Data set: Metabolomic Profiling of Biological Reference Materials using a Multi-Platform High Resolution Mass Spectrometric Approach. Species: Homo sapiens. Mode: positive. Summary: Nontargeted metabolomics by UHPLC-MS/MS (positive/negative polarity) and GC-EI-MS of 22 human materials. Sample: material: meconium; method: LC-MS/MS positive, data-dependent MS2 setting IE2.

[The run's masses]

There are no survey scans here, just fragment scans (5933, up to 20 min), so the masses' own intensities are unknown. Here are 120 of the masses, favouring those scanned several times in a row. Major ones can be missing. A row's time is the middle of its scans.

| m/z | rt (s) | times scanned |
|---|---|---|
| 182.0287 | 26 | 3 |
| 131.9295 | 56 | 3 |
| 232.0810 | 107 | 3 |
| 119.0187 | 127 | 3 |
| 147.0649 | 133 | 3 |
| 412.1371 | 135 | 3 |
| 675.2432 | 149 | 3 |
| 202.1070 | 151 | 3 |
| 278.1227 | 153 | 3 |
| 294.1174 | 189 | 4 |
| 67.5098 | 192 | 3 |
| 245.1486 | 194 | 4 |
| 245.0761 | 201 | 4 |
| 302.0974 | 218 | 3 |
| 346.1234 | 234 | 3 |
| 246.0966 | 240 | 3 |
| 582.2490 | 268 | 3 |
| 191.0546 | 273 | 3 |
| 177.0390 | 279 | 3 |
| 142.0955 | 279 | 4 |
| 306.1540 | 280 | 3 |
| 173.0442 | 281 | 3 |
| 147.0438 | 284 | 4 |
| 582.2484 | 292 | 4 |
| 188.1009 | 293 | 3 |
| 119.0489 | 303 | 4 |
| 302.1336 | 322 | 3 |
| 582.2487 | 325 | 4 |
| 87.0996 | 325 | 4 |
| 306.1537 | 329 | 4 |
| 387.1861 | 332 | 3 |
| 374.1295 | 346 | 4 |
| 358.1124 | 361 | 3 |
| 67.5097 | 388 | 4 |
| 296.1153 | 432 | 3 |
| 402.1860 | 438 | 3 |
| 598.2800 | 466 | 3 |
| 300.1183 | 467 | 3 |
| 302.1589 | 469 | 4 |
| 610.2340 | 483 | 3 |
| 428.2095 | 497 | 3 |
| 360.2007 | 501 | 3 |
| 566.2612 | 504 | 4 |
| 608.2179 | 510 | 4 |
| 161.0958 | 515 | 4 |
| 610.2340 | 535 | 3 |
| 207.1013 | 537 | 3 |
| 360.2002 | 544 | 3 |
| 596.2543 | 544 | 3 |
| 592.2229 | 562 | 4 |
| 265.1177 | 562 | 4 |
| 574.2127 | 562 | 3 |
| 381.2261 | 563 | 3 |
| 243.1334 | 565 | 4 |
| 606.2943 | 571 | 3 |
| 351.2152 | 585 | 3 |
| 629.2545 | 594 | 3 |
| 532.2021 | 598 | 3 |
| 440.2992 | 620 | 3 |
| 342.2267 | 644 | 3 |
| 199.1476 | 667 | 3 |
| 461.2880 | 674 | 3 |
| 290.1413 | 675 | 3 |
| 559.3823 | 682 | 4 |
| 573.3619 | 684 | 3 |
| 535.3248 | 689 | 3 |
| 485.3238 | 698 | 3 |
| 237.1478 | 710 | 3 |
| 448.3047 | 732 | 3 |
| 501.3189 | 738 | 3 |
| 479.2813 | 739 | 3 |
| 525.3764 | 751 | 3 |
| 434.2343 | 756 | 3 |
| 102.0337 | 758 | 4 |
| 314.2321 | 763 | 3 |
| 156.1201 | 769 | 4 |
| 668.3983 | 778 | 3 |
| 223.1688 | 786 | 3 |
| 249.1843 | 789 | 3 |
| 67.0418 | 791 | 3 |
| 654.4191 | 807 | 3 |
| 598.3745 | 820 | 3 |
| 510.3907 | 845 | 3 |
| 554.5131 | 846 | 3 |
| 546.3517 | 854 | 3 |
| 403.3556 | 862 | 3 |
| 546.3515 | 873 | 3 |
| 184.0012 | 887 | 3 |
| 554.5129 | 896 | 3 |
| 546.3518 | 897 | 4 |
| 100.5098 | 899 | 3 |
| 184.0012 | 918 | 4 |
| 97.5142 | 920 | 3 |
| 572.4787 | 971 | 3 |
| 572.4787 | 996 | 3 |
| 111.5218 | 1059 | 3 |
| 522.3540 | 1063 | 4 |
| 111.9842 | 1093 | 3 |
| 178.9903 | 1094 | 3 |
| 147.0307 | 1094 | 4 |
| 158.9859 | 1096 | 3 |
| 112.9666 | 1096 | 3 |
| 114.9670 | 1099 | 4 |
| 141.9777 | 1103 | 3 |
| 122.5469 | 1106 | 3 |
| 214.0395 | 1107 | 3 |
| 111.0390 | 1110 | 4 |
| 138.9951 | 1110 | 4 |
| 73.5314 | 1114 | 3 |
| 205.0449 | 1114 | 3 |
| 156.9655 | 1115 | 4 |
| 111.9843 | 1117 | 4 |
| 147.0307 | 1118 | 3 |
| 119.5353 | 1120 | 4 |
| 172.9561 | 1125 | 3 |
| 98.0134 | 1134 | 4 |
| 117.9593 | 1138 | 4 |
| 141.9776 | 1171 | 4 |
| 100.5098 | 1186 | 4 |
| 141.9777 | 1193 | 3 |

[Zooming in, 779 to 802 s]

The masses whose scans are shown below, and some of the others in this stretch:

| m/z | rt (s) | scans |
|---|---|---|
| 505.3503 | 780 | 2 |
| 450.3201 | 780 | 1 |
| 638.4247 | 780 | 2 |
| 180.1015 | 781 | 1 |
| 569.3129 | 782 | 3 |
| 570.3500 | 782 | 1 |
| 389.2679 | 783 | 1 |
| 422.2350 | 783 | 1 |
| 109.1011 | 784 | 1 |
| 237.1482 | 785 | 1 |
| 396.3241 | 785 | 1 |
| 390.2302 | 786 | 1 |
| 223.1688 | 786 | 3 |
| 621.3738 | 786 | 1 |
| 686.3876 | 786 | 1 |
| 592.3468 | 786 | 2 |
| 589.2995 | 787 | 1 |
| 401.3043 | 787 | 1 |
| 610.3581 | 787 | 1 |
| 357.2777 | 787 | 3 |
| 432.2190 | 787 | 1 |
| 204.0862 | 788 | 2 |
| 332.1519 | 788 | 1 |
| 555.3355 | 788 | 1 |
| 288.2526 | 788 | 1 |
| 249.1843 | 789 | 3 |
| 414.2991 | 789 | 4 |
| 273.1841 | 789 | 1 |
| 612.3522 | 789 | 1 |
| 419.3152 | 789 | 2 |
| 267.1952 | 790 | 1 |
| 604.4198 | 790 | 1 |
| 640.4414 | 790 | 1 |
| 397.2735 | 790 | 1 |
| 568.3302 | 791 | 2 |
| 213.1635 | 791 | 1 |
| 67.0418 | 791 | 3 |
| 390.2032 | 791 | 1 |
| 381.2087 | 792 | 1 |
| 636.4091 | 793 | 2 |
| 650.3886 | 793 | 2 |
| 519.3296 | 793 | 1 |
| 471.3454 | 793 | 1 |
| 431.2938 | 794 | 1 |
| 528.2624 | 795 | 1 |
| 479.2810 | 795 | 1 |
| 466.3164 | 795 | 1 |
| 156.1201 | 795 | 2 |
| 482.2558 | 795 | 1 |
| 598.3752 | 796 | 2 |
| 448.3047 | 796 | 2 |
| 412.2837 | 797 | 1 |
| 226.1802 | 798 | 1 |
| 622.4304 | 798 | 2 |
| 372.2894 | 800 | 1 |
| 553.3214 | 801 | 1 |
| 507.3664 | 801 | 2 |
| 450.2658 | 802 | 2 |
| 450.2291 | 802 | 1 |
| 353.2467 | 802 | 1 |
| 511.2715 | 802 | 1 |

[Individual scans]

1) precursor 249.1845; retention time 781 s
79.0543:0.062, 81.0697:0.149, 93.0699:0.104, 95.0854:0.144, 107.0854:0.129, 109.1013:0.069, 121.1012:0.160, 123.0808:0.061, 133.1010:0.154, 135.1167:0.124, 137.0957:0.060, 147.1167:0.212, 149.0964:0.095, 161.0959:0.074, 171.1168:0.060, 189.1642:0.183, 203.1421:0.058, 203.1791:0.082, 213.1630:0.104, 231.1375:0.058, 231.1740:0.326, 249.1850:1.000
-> Ion formula C16H25O2+; adduct and structure open.
Assigned peaks:
- 79.0543 C6H7+
- 81.0697 C6H9+
- 93.0699 C7H9+
- 95.0854 C7H11+
- 107.0854 C8H11+
- 109.1013 C8H13+
- 121.1012 C9H13+
- 123.0808 C8H11O+
- 133.1010 C10H13+
- 135.1167 C10H15+
- 137.0957 C9H13O+
- 147.1167 C11H15+
- 149.0964 C10H13O+
- 161.0959 C11H13O+ (C5H12O lost)
- 171.1168 C13H15+
- 189.1642 C14H21+ (C2H4O2 lost)
- 203.1421 C14H19O+ (C2H6O lost)
- 203.1791 C15H23+ (CH2O2 lost)
- 213.1630 C16H21+ (2 H2O lost)
- 231.1740 C16H23O+ (H2O lost)
- 249.1850 precursor

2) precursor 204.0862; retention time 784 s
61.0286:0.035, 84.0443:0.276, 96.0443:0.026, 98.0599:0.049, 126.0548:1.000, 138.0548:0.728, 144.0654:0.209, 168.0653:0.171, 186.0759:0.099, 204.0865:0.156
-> Ion formula C8H14NO5+; adduct and structure open. Likely class: Organooxygen compounds.
Assigned peaks:
- 84.0443 C4H6NO+
- 98.0599 C5H8NO+
- 126.0548 C6H8NO2+ (C2H6O3 lost)
- 138.0548 C7H8NO2+
- 144.0654 C6H10NO3+ (C2H4O2 lost)
- 168.0653 C8H10NO3+ (2 H2O lost)
- 186.0759 C8H12NO4+ (H2O lost)
- 204.0865 precursor

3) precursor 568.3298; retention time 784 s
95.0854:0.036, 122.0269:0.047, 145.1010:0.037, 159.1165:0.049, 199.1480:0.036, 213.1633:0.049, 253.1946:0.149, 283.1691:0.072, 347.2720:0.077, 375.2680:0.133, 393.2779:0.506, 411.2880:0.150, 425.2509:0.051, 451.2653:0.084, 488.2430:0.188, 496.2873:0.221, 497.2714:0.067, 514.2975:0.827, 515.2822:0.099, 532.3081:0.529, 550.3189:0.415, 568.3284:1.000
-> Ion formula probably C30H50NO7S+. Likely class: Steroids and steroid derivatives.
Assigned peaks:
- 95.0854 C7H11+
- 122.0269 C3H8NO2S+
- 145.1010 C11H13+
- 159.1165 C12H15+
- 199.1480 C15H19+
- 213.1633 C16H21+
- 253.1946 C19H25+
- 283.1691 C19H23O2+
- 375.2680 C27H35O+
- 393.2779 C27H37O2+
- 411.2880 C27H39O3+
- 425.2509 C27H37O2S+
- 451.2653 C29H39O2S+
- 496.2873 C30H42NO3S+
- 497.2714 C30H41O4S+
- 514.2975 C30H44NO4S+ (3 H2O lost)
- 515.2822 C30H43O5S+ (2 H2O + NH3 lost)
- 532.3081 C30H46NO5S+ (2 H2O lost)
- 550.3189 C30H48NO6S+ (H2O lost)
- 568.3284 precursor

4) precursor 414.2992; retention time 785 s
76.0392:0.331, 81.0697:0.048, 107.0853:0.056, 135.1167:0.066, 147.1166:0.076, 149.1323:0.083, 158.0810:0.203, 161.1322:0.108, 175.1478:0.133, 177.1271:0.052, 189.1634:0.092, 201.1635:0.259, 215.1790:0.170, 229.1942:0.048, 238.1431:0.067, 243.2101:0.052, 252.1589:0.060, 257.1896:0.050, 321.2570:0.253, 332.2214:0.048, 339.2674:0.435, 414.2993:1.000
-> Ion formula C26H40NO3+; adduct and structure open. Likely class: Steroids and steroid derivatives.
Assigned peaks:
- 76.0392 C2H6NO2+
- 81.0697 C6H9+
- 107.0853 C8H11+
- 135.1167 C10H15+
- 147.1166 C11H15+
- 149.1323 C11H17+
- 158.0810 C7H12NO3+
- 161.1322 C12H17+
- 175.1478 C13H19+
- 177.1271 C12H17O+
- 189.1634 C14H21+
- 201.1635 C15H21+
- 215.1790 C16H23+
- 229.1942 C17H25+
- 238.1431 C13H20NO3+
- 243.2101 C18H27+
- 252.1589 C14H22NO3+
- 257.1896 C18H25O+
- 321.2570 C24H33+ (C2H7NO3 lost)
- 332.2214 C20H30NO3+ (C6H10 lost)
- 339.2674 C24H35O+ (C2H5NO2 lost)
- 414.2993 precursor

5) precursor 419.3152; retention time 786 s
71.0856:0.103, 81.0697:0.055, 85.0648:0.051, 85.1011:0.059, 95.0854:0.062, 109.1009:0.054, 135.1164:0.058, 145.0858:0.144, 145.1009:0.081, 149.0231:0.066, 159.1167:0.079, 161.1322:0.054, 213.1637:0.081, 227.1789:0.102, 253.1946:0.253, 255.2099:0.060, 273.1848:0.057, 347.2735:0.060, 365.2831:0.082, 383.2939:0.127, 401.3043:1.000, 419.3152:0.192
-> Level 3: related to the [M+H-2H2O]+ ion of a known compound, CC(CCC(O)CCO)C1CCC2C3C(O)CC4CC(O)CCC4(C)C3CC(O)C12C, with +O (+15.9949 Da). Ion formula C26H43O4+. The scaffold is a hypothesis.
Assigned peaks:
- 95.0854 C7H11+
- 109.1009 C8H13+
- 135.1164 C10H15+
- 145.1009 C11H13+
- 159.1167 C12H15+
- 161.1322 C12H17+
- 213.1637 C16H21+
- 227.1789 C17H23+
- 255.2099 C19H27+
- 273.1848 C18H25O2+
- 365.2831 C26H37O+ (3 H2O lost)
- 383.2939 C26H39O2+ (2 H2O lost)
- 401.3043 C26H41O3+ (H2O lost)
- 419.3152 precursor

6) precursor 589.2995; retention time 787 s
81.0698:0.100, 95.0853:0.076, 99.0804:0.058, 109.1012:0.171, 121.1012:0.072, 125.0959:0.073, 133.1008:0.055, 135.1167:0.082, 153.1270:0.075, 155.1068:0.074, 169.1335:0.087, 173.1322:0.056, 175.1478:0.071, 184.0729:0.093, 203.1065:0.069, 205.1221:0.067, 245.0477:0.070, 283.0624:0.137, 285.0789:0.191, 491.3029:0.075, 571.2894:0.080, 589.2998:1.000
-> Neutral losses: H2O to 571.2894. Low-mass fragments fit 173.1322 C13H17+, 169.1335 C9H17N2O+, 155.1068 C9H15O2+, 153.1270 C10H17O+, 135.1167 C10H15+, 133.1008 C10H13+, 125.0959 C8H13O+, 121.1012 C9H13+, 109.1012 C8H13+, 99.0804 C6H11O+, 95.0853 C7H11+, 81.0698 C6H9+.

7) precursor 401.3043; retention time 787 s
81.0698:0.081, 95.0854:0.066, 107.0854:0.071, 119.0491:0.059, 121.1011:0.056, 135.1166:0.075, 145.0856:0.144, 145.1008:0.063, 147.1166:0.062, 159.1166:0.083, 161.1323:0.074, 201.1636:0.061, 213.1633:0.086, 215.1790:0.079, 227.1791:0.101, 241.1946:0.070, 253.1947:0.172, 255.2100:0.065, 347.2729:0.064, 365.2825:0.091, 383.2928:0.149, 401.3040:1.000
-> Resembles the [M+H-2H2O]+ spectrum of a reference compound (CC(CCC(O)CCO)C1CCC2C3C(O)CC4CC(O)CCC4(C)C3CC(O)C12C, m/z 403.3207); the precursor differs by -H2. Ion formula C26H41O3+. Treat the relationship as a lead only.
Assigned peaks:
- 95.0854 C7H11+
- 107.0854 C8H11+
- 121.1011 C9H13+
- 135.1166 C10H15+
- 145.1008 C11H13+
- 147.1166 C11H15+
- 159.1166 C12H15+
- 161.1323 C12H17+
- 201.1636 C15H21+
- 213.1633 C16H21+
- 215.1790 C16H23+
- 227.1791 C17H23+
- 241.1946 C18H25+
- 253.1947 C19H25+
- 255.2100 C19H27+
- 347.2729 C26H35+ (3 H2O lost)
- 365.2825 C26H37O+ (2 H2O lost)
- 383.2928 C26H39O2+ (H2O lost)
- 401.3040 precursor

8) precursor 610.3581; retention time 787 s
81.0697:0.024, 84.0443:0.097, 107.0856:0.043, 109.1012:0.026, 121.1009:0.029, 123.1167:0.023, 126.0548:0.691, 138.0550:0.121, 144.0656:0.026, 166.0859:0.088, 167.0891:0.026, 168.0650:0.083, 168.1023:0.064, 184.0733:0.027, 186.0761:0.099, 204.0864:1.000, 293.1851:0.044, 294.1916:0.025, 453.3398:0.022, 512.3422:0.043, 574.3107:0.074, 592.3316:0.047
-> Likely formula C32H51NO10 ([M+H]+, ion C32H52NO10+).
Assigned peaks:
- 84.0443 C4H6NO+
- 107.0856 C8H11+
- 126.0548 C6H8NO2+
- 138.0550 C7H8NO2+
- 166.0859 C9H12NO2+
- 168.0650 C8H10NO3+
- 168.1023 C9H14NO2+
- 186.0761 C8H12NO4+
- 204.0864 C8H14NO5+

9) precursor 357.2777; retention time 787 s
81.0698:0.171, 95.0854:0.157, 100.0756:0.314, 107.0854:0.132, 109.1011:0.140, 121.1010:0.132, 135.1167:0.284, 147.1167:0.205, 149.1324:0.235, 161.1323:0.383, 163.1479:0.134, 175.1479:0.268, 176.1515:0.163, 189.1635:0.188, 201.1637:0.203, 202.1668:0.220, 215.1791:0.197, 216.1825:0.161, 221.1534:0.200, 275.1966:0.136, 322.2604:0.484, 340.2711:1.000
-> Ion formula C24H37O2+; adduct and structure open. Likely class: Steroids and steroid derivatives.
Assigned peaks:
- 81.0698 C6H9+
- 95.0854 C7H11+
- 107.0854 C8H11+
- 109.1011 C8H13+
- 121.1010 C9H13+
- 135.1167 C10H15+
- 147.1167 C11H15+
- 149.1324 C11H17+
- 161.1323 C12H17+
- 163.1479 C12H19+
- 175.1479 C13H19+
- 189.1635 C14H21+
- 201.1637 C15H21+
- 215.1791 C16H23+
- 221.1534 C14H21O2+

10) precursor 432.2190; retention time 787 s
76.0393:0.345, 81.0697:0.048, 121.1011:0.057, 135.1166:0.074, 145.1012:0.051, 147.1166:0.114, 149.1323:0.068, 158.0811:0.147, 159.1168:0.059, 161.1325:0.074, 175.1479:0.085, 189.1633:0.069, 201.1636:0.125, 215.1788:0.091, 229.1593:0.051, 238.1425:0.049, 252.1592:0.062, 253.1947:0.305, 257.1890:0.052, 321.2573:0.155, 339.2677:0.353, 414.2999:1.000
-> Low-mass fragments fit 161.1325 C12H17+, 159.1168 C12H15+, 158.0811 C7H12NO3+, 149.1323 C11H17+, 147.1166 C11H15+, 145.1012 C11H13+, 135.1166 C10H15+, 121.1011 C9H13+, 76.0393 C2H6NO2+.

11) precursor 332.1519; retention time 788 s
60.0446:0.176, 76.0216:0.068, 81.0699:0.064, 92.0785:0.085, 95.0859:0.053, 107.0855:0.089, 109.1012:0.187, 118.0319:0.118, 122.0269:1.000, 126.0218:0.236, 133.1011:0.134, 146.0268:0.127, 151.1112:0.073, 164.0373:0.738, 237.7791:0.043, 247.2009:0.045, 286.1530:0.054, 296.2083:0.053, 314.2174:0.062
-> Likely formula C15H25NO5S ([M+H]+, ion C15H26NO5S+). Likely class: Carboxylic acids and derivatives.
Assigned peaks:
- 60.0446 C2H6NO+
- 76.0216 C2H6NS+
- 81.0699 C6H9+
- 95.0859 C7H11+
- 107.0855 C8H11+
- 109.1012 C8H13+
- 118.0319 C4H8NOS+
- 122.0269 C3H8NO2S+
- 126.0218 C2H8NO3S+
- 133.1011 C10H13+
- 146.0268 C5H8NO2S+
- 151.1112 C10H15O+
- 164.0373 C5H10NO3S+

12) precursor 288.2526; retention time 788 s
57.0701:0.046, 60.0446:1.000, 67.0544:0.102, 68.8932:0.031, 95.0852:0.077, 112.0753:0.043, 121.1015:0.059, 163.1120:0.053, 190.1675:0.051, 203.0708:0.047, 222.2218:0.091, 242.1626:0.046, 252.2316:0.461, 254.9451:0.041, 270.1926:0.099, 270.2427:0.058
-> Likely formula C16H33NO3 ([M+H]+, ion C16H34NO3+).
Assigned peaks:
- 57.0701 C4H9+
- 60.0446 C2H6NO+
- 67.0544 C5H7+
- 95.0852 C7H11+
- 112.0753 C6H10NO+
- 121.1015 C9H13+
- 222.2218 C15H28N+
- 252.2316 C16H30NO+ (2 H2O lost)
- 270.2427 C16H32NO2+ (H2O lost)

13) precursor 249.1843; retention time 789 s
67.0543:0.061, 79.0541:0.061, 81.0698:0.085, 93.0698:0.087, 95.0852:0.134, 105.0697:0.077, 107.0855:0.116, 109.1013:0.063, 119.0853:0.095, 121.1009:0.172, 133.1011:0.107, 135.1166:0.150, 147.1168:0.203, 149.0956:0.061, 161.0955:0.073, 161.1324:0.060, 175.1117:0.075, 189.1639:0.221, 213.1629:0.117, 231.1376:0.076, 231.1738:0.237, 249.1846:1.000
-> Ion formula C16H25O2+; adduct and structure open.
Assigned peaks:
- 67.0543 C5H7+
- 79.0541 C6H7+
- 81.0698 C6H9+
- 93.0698 C7H9+
- 95.0852 C7H11+
- 105.0697 C8H9+
- 107.0855 C8H11+
- 109.1013 C8H13+
- 119.0853 C9H11+
- 121.1009 C9H13+
- 133.1011 C10H13+
- 135.1166 C10H15+
- 147.1168 C11H15+
- 149.0956 C10H13O+
- 161.0955 C11H13O+ (C5H12O lost)
- 161.1324 C12H17+ (C4H8O2 lost)
- 175.1117 C12H15O+ (C4H10O lost)
- 189.1639 C14H21+ (C2H4O2 lost)
- 213.1629 C16H21+ (2 H2O lost)
- 231.1738 C16H23O+ (H2O lost)
- 249.1846 precursor

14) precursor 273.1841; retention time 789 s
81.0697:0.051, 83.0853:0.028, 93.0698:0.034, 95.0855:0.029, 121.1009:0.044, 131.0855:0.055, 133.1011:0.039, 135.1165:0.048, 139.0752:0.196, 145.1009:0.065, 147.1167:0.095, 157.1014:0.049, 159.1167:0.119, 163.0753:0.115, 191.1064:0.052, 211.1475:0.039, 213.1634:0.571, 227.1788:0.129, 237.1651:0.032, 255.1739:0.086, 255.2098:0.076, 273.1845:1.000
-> Ion formula C18H25O2+; adduct and structure open.
Assigned peaks:
- 81.0697 C6H9+
- 83.0853 C6H11+
- 93.0698 C7H9+
- 95.0855 C7H11+
- 121.1009 C9H13+
- 131.0855 C10H11+
- 133.1011 C10H13+
- 135.1165 C10H15+
- 139.0752 C8H11O2+
- 145.1009 C11H13+
- 147.1167 C11H15+
- 157.1014 C12H13+
- 159.1167 C12H15+
- 163.0753 C10H11O2+
- 191.1064 C12H15O2+ (C6H10 lost)
- 211.1475 C16H19+ (C2H6O2 lost)
- 213.1634 C16H21+ (C2H4O2 lost)
- 227.1788 C17H23+ (CH2O2 lost)
- 255.1739 C18H23O+ (H2O lost)
- 273.1845 precursor

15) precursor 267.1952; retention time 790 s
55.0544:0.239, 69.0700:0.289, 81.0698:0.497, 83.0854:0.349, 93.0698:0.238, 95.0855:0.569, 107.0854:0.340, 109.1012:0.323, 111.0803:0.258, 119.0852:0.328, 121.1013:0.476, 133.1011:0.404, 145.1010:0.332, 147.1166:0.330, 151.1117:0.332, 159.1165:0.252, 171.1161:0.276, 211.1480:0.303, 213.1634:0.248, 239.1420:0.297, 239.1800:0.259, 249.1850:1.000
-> Ion formula C16H27O3+; adduct and structure open.
Assigned peaks:
- 55.0544 C4H7+
- 69.0700 C5H9+
- 81.0698 C6H9+
- 83.0854 C6H11+
- 93.0698 C7H9+
- 95.0855 C7H11+
- 107.0854 C8H11+
- 109.1012 C8H13+
- 111.0803 C7H11O+
- 119.0852 C9H11+
- 121.1013 C9H13+
- 133.1011 C10H13+
- 145.1010 C11H13+
- 147.1166 C11H15+
- 151.1117 C10H15O+
- 171.1161 C13H15+
- 213.1634 C16H21+ (3 H2O lost)
- 249.1850 C16H25O2+ (H2O lost)

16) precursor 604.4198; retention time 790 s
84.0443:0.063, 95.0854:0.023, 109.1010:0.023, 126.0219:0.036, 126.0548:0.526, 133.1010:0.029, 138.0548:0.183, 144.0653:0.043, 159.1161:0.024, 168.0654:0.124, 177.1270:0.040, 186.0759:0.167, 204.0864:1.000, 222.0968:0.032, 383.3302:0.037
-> Ion formula probably C35H58NO7+. Another ion of the same compound would help confirm this.
Assigned peaks:
- 84.0443 C4H6NO+
- 126.0548 C6H8NO2+
- 138.0548 C7H8NO2+
- 144.0653 C6H10NO3+
- 168.0654 C8H10NO3+
- 186.0759 C8H12NO4+
- 204.0864 C8H14NO5+

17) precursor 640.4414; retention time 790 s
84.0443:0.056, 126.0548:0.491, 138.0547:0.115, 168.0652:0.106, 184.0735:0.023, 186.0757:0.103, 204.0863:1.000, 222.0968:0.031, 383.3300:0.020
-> Ion formula C35H62NO9+; adduct and structure open. Likely class: Steroids and steroid derivatives.
Assigned peaks:
- 84.0443 C4H6NO+
- 126.0548 C6H8NO2+
- 138.0547 C7H8NO2+
- 168.0652 C8H10NO3+
- 186.0757 C8H12NO4+
- 204.0863 C8H14NO5+

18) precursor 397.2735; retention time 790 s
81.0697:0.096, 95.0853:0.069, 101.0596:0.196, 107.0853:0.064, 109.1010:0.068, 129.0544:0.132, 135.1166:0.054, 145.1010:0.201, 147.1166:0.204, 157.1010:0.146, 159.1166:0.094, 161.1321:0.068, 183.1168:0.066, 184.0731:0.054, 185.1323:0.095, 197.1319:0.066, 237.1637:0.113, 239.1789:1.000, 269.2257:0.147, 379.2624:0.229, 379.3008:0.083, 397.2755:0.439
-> Ion formula probably C26H37O3+.
Assigned peaks:
- 81.0697 C6H9+
- 95.0853 C7H11+
- 101.0596 C5H9O2+
- 107.0853 C8H11+
- 109.1010 C8H13+
- 129.0544 C6H9O3+
- 135.1166 C10H15+
- 145.1010 C11H13+
- 147.1166 C11H15+
- 157.1010 C12H13+
- 159.1166 C12H15+
- 161.1321 C12H17+
- 183.1168 C14H15+
- 185.1323 C14H17+
- 197.1319 C15H17+
- 237.1637 C18H21+
- 239.1789 C18H23+
- 269.2257 C20H29+
- 379.2624 C26H35O2+ (H2O lost)
- 397.2755 precursor

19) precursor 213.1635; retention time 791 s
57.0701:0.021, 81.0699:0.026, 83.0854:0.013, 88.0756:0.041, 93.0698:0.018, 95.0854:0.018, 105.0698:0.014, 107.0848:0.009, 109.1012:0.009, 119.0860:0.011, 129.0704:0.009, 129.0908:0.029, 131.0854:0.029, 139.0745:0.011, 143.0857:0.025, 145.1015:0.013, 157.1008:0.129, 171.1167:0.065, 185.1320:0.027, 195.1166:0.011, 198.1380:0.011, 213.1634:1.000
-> Ion formula C16H21+; adduct and structure open.
Possible structures for C16H22O [M+H-H2O]+ (probability):
- 1,4a-dimethyl-2,3,4,9,10,10a-hexahydrophenanthren-1-ol, CC1(O)CCCC2(C)c3ccccc3CCC12 0.13
- 1,1,4a-trimethyl-3,4,9,9a-tetrahydro-2H-fluoren-9-ol, CC1(C)CCCC2(C)c3ccccc3C(O)C12 0.07
- 2,4a-dimethyl-1,3,4,9,10,10a-hexahydrophenanthren-2-ol, CC1(O)CCC2(C)c3ccccc3CCC2C1 0.05
- none of these 0.75
Assigned peaks:
- 57.0701 C4H9+
- 81.0699 C6H9+
- 83.0854 C6H11+
- 93.0698 C7H9+
- 95.0854 C7H11+
- 105.0698 C8H9+
- 107.0848 C8H11+
- 109.1012 C8H13+
- 119.0860 C9H11+ (C7H10 lost)
- 129.0704 C10H9+ (C6H12 lost)
- 131.0854 C10H11+ (C6H10 lost)
- 143.0857 C11H11+ (C5H10 lost)
- 145.1015 C11H13+ (C5H8 lost)
- 157.1008 C12H13+ (C4H8 lost)
- 171.1167 C13H15+ (C3H6 lost)
- 185.1320 C14H17+ (C2H4 lost)
- 213.1634 precursor

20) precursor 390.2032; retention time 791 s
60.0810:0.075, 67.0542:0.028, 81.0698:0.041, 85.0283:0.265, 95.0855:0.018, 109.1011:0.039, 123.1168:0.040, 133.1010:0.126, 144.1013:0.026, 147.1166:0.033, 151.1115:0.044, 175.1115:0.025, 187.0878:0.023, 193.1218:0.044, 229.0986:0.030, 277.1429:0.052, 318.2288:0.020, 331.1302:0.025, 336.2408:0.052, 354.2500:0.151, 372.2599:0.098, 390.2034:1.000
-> Low-mass fragments fit 151.1115 C10H15O+, 147.1166 C11H15+, 133.1010 C10H13+, 123.1168 C9H15+, 109.1011 C8H13+, 95.0855 C7H11+, 85.0283 C4H5O2+, 81.0698 C6H9+, 67.0542 C5H7+, 60.0810 C3H10N+.

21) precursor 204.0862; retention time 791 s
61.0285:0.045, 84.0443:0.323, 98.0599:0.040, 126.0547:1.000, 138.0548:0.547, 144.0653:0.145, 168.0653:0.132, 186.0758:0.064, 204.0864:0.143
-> Ion formula C8H14NO5+; adduct and structure open. Likely class: Organooxygen compounds.
Assigned peaks:
- 61.0285 C2H5O2+
- 84.0443 C4H6NO+
- 98.0599 C5H8NO+
- 126.0547 C6H8NO2+ (C2H6O3 lost)
- 138.0548 C7H8NO2+
- 144.0653 C6H10NO3+ (C2H4O2 lost)
- 168.0653 C8H10NO3+ (2 H2O lost)
- 186.0758 C8H12NO4+ (H2O lost)
- 204.0864 precursor

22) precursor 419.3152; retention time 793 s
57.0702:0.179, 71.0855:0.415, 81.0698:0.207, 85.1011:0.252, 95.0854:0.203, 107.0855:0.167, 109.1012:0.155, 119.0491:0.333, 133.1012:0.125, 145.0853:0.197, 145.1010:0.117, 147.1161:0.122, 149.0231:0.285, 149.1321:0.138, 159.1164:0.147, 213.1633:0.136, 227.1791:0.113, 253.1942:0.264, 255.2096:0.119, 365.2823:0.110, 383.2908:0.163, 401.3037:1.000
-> Ion formula probably C26H43O4+.
Assigned peaks:
- 57.0702 C4H9+
- 71.0855 C5H11+
- 81.0698 C6H9+
- 85.1011 C6H13+
- 95.0854 C7H11+
- 107.0855 C8H11+
- 109.1012 C8H13+
- 119.0491 C8H7O+
- 133.1012 C10H13+
- 145.0853 C7H13O3+
- 145.1010 C11H13+
- 147.1161 C11H15+
- 149.0231 C8H5O3+
- 149.1321 C11H17+
- 159.1164 C12H15+
- 213.1633 C16H21+
- 227.1791 C17H23+
- 255.2096 C19H27+
- 365.2823 C26H37O+ (3 H2O lost)
- 401.3037 C26H41O3+ (H2O lost)

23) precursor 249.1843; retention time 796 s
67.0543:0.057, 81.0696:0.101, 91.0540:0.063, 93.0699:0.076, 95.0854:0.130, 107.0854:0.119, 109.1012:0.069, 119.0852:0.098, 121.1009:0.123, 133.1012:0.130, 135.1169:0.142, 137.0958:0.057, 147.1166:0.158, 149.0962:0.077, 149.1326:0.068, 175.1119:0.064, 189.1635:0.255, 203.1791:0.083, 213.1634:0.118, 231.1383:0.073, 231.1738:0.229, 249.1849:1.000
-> Ion formula C16H25O2+; adduct and structure open.
Assigned peaks:
- 67.0543 C5H7+
- 81.0696 C6H9+
- 91.0540 C7H7+
- 93.0699 C7H9+
- 95.0854 C7H11+
- 107.0854 C8H11+
- 109.1012 C8H13+
- 119.0852 C9H11+
- 121.1009 C9H13+
- 133.1012 C10H13+
- 135.1169 C10H15+
- 137.0958 C9H13O+
- 147.1166 C11H15+
- 149.0962 C10H13O+
- 149.1326 C11H17+
- 175.1119 C12H15O+ (C4H10O lost)
- 189.1635 C14H21+ (C2H4O2 lost)
- 203.1791 C15H23+ (CH2O2 lost)
- 213.1634 C16H21+ (2 H2O lost)
- 231.1738 C16H23O+ (H2O lost)
- 249.1849 precursor

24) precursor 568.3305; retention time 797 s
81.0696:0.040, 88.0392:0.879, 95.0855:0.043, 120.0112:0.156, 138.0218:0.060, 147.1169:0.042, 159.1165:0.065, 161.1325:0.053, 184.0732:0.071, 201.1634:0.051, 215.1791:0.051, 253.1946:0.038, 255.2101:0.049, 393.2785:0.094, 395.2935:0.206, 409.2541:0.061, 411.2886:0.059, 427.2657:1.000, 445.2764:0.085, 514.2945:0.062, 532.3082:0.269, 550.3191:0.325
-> Ion formula probably C30H50NO7S+.
Assigned peaks:
- 81.0696 C6H9+
- 88.0392 C3H6NO2+
- 95.0855 C7H11+
- 120.0112 C3H6NO2S+
- 138.0218 C3H8NO3S+
- 147.1169 C11H15+
- 159.1165 C12H15+
- 161.1325 C12H17+
- 201.1634 C15H21+
- 215.1791 C16H23+
- 255.2101 C19H27+
- 393.2785 C27H37O2+
- 395.2935 C27H39O2+
- 409.2541 C27H37OS+
- 411.2886 C27H39O3+
- 427.2657 C27H39O2S+
- 445.2764 C27H41O3S+
- 532.3082 C30H46NO5S+ (2 H2O lost)
- 550.3191 C30H48NO6S+ (H2O lost)

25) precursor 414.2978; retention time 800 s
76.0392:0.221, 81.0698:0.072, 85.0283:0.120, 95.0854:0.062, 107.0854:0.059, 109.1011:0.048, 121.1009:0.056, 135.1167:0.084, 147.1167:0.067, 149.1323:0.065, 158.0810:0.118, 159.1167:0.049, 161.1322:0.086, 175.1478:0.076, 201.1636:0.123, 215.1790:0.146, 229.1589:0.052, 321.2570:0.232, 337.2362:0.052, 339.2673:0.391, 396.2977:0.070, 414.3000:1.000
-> Ion formula C26H40NO3+; adduct and structure open. Likely class: Steroids and steroid derivatives.
Assigned peaks:
- 76.0392 C2H6NO2+
- 81.0698 C6H9+
- 85.0283 C4H5O2+
- 95.0854 C7H11+
- 107.0854 C8H11+
- 109.1011 C8H13+
- 121.1009 C9H13+
- 135.1167 C10H15+
- 147.1167 C11H15+
- 149.1323 C11H17+
- 158.0810 C7H12NO3+
- 159.1167 C12H15+
- 161.1322 C12H17+
- 175.1478 C13H19+
- 201.1636 C15H21+
- 215.1790 C16H23+
- 229.1589 C16H21O+
- 321.2570 C24H33+ (C2H7NO3 lost)
- 339.2673 C24H35O+ (C2H5NO2 lost)
- 414.3000 precursor

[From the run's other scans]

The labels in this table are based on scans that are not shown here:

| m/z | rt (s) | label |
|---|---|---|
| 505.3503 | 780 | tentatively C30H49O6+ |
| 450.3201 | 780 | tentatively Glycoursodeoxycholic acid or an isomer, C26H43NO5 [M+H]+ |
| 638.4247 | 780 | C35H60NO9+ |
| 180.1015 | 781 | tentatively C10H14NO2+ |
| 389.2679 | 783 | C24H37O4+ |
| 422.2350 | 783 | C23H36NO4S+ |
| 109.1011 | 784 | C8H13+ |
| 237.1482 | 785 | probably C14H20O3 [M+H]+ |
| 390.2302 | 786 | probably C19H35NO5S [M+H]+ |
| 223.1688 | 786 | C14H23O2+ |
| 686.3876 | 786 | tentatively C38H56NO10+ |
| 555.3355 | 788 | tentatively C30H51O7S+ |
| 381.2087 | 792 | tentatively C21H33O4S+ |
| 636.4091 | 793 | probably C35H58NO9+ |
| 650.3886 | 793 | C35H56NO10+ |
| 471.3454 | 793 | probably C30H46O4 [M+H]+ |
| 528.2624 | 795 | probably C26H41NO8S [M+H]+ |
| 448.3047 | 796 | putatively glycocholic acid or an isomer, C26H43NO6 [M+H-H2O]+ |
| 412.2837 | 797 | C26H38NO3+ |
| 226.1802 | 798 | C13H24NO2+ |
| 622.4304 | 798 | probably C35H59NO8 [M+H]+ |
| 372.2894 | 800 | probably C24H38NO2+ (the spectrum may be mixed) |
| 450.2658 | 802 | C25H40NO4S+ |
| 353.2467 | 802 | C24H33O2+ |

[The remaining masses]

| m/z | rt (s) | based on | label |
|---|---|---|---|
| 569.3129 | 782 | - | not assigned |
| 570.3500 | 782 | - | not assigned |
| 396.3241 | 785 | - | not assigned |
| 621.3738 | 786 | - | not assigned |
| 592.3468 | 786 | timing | probably [M+H-H2O]+ of the molecule that gives 610.3581 (C32H51NO10) |
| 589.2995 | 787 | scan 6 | not assigned |
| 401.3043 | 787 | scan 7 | C26H41O3+ |
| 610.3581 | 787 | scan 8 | probably C32H51NO10 [M+H]+ |
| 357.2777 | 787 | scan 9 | C24H37O2+ |
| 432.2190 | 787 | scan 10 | not assigned |
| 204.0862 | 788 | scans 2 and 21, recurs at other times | C8H14NO5+ (perhaps background, or a peak's tail) |
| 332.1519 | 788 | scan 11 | probably C15H25NO5S [M+H]+ |
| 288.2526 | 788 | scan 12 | probably C16H33NO3 [M+H]+ |
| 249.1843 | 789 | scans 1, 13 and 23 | C16H25O2+ |
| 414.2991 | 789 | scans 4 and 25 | C26H40NO3+ |
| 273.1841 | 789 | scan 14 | C18H25O2+ |
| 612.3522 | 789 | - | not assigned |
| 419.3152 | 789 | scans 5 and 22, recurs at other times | C26H43O4+ (perhaps background, or a peak's tail) |
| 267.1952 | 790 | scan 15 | C16H27O3+ |
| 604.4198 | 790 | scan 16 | tentatively C35H58NO7+ |
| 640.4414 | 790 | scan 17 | C35H62NO9+ |
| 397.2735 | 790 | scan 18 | tentatively C26H37O3+ |
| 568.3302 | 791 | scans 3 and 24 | tentatively C30H50NO7S+ |
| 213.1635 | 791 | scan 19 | C16H21+ |
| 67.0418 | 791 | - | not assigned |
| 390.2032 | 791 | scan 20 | not assigned |
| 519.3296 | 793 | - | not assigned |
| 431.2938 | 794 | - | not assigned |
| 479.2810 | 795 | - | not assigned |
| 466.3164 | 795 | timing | probably [M+H]+ of the molecule that gives 448.3047 (putatively glycocholic acid or an isomer) |
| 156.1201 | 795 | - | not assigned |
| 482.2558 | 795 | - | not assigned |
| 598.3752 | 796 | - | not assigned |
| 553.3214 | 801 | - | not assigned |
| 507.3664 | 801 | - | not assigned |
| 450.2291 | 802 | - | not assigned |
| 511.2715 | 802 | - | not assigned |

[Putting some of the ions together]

- At 787 s, 2 masses probably come from one molecule, C32H51NO10: 610.3581 [M+H]+ and 592.3468 [M+H-H2O]+.
- At 796 s, 2 masses probably come from one molecule, putatively glycocholic acid or an isomer (C26H43NO6): 448.3047 [M+H-H2O]+ and 466.3164 [M+H]+.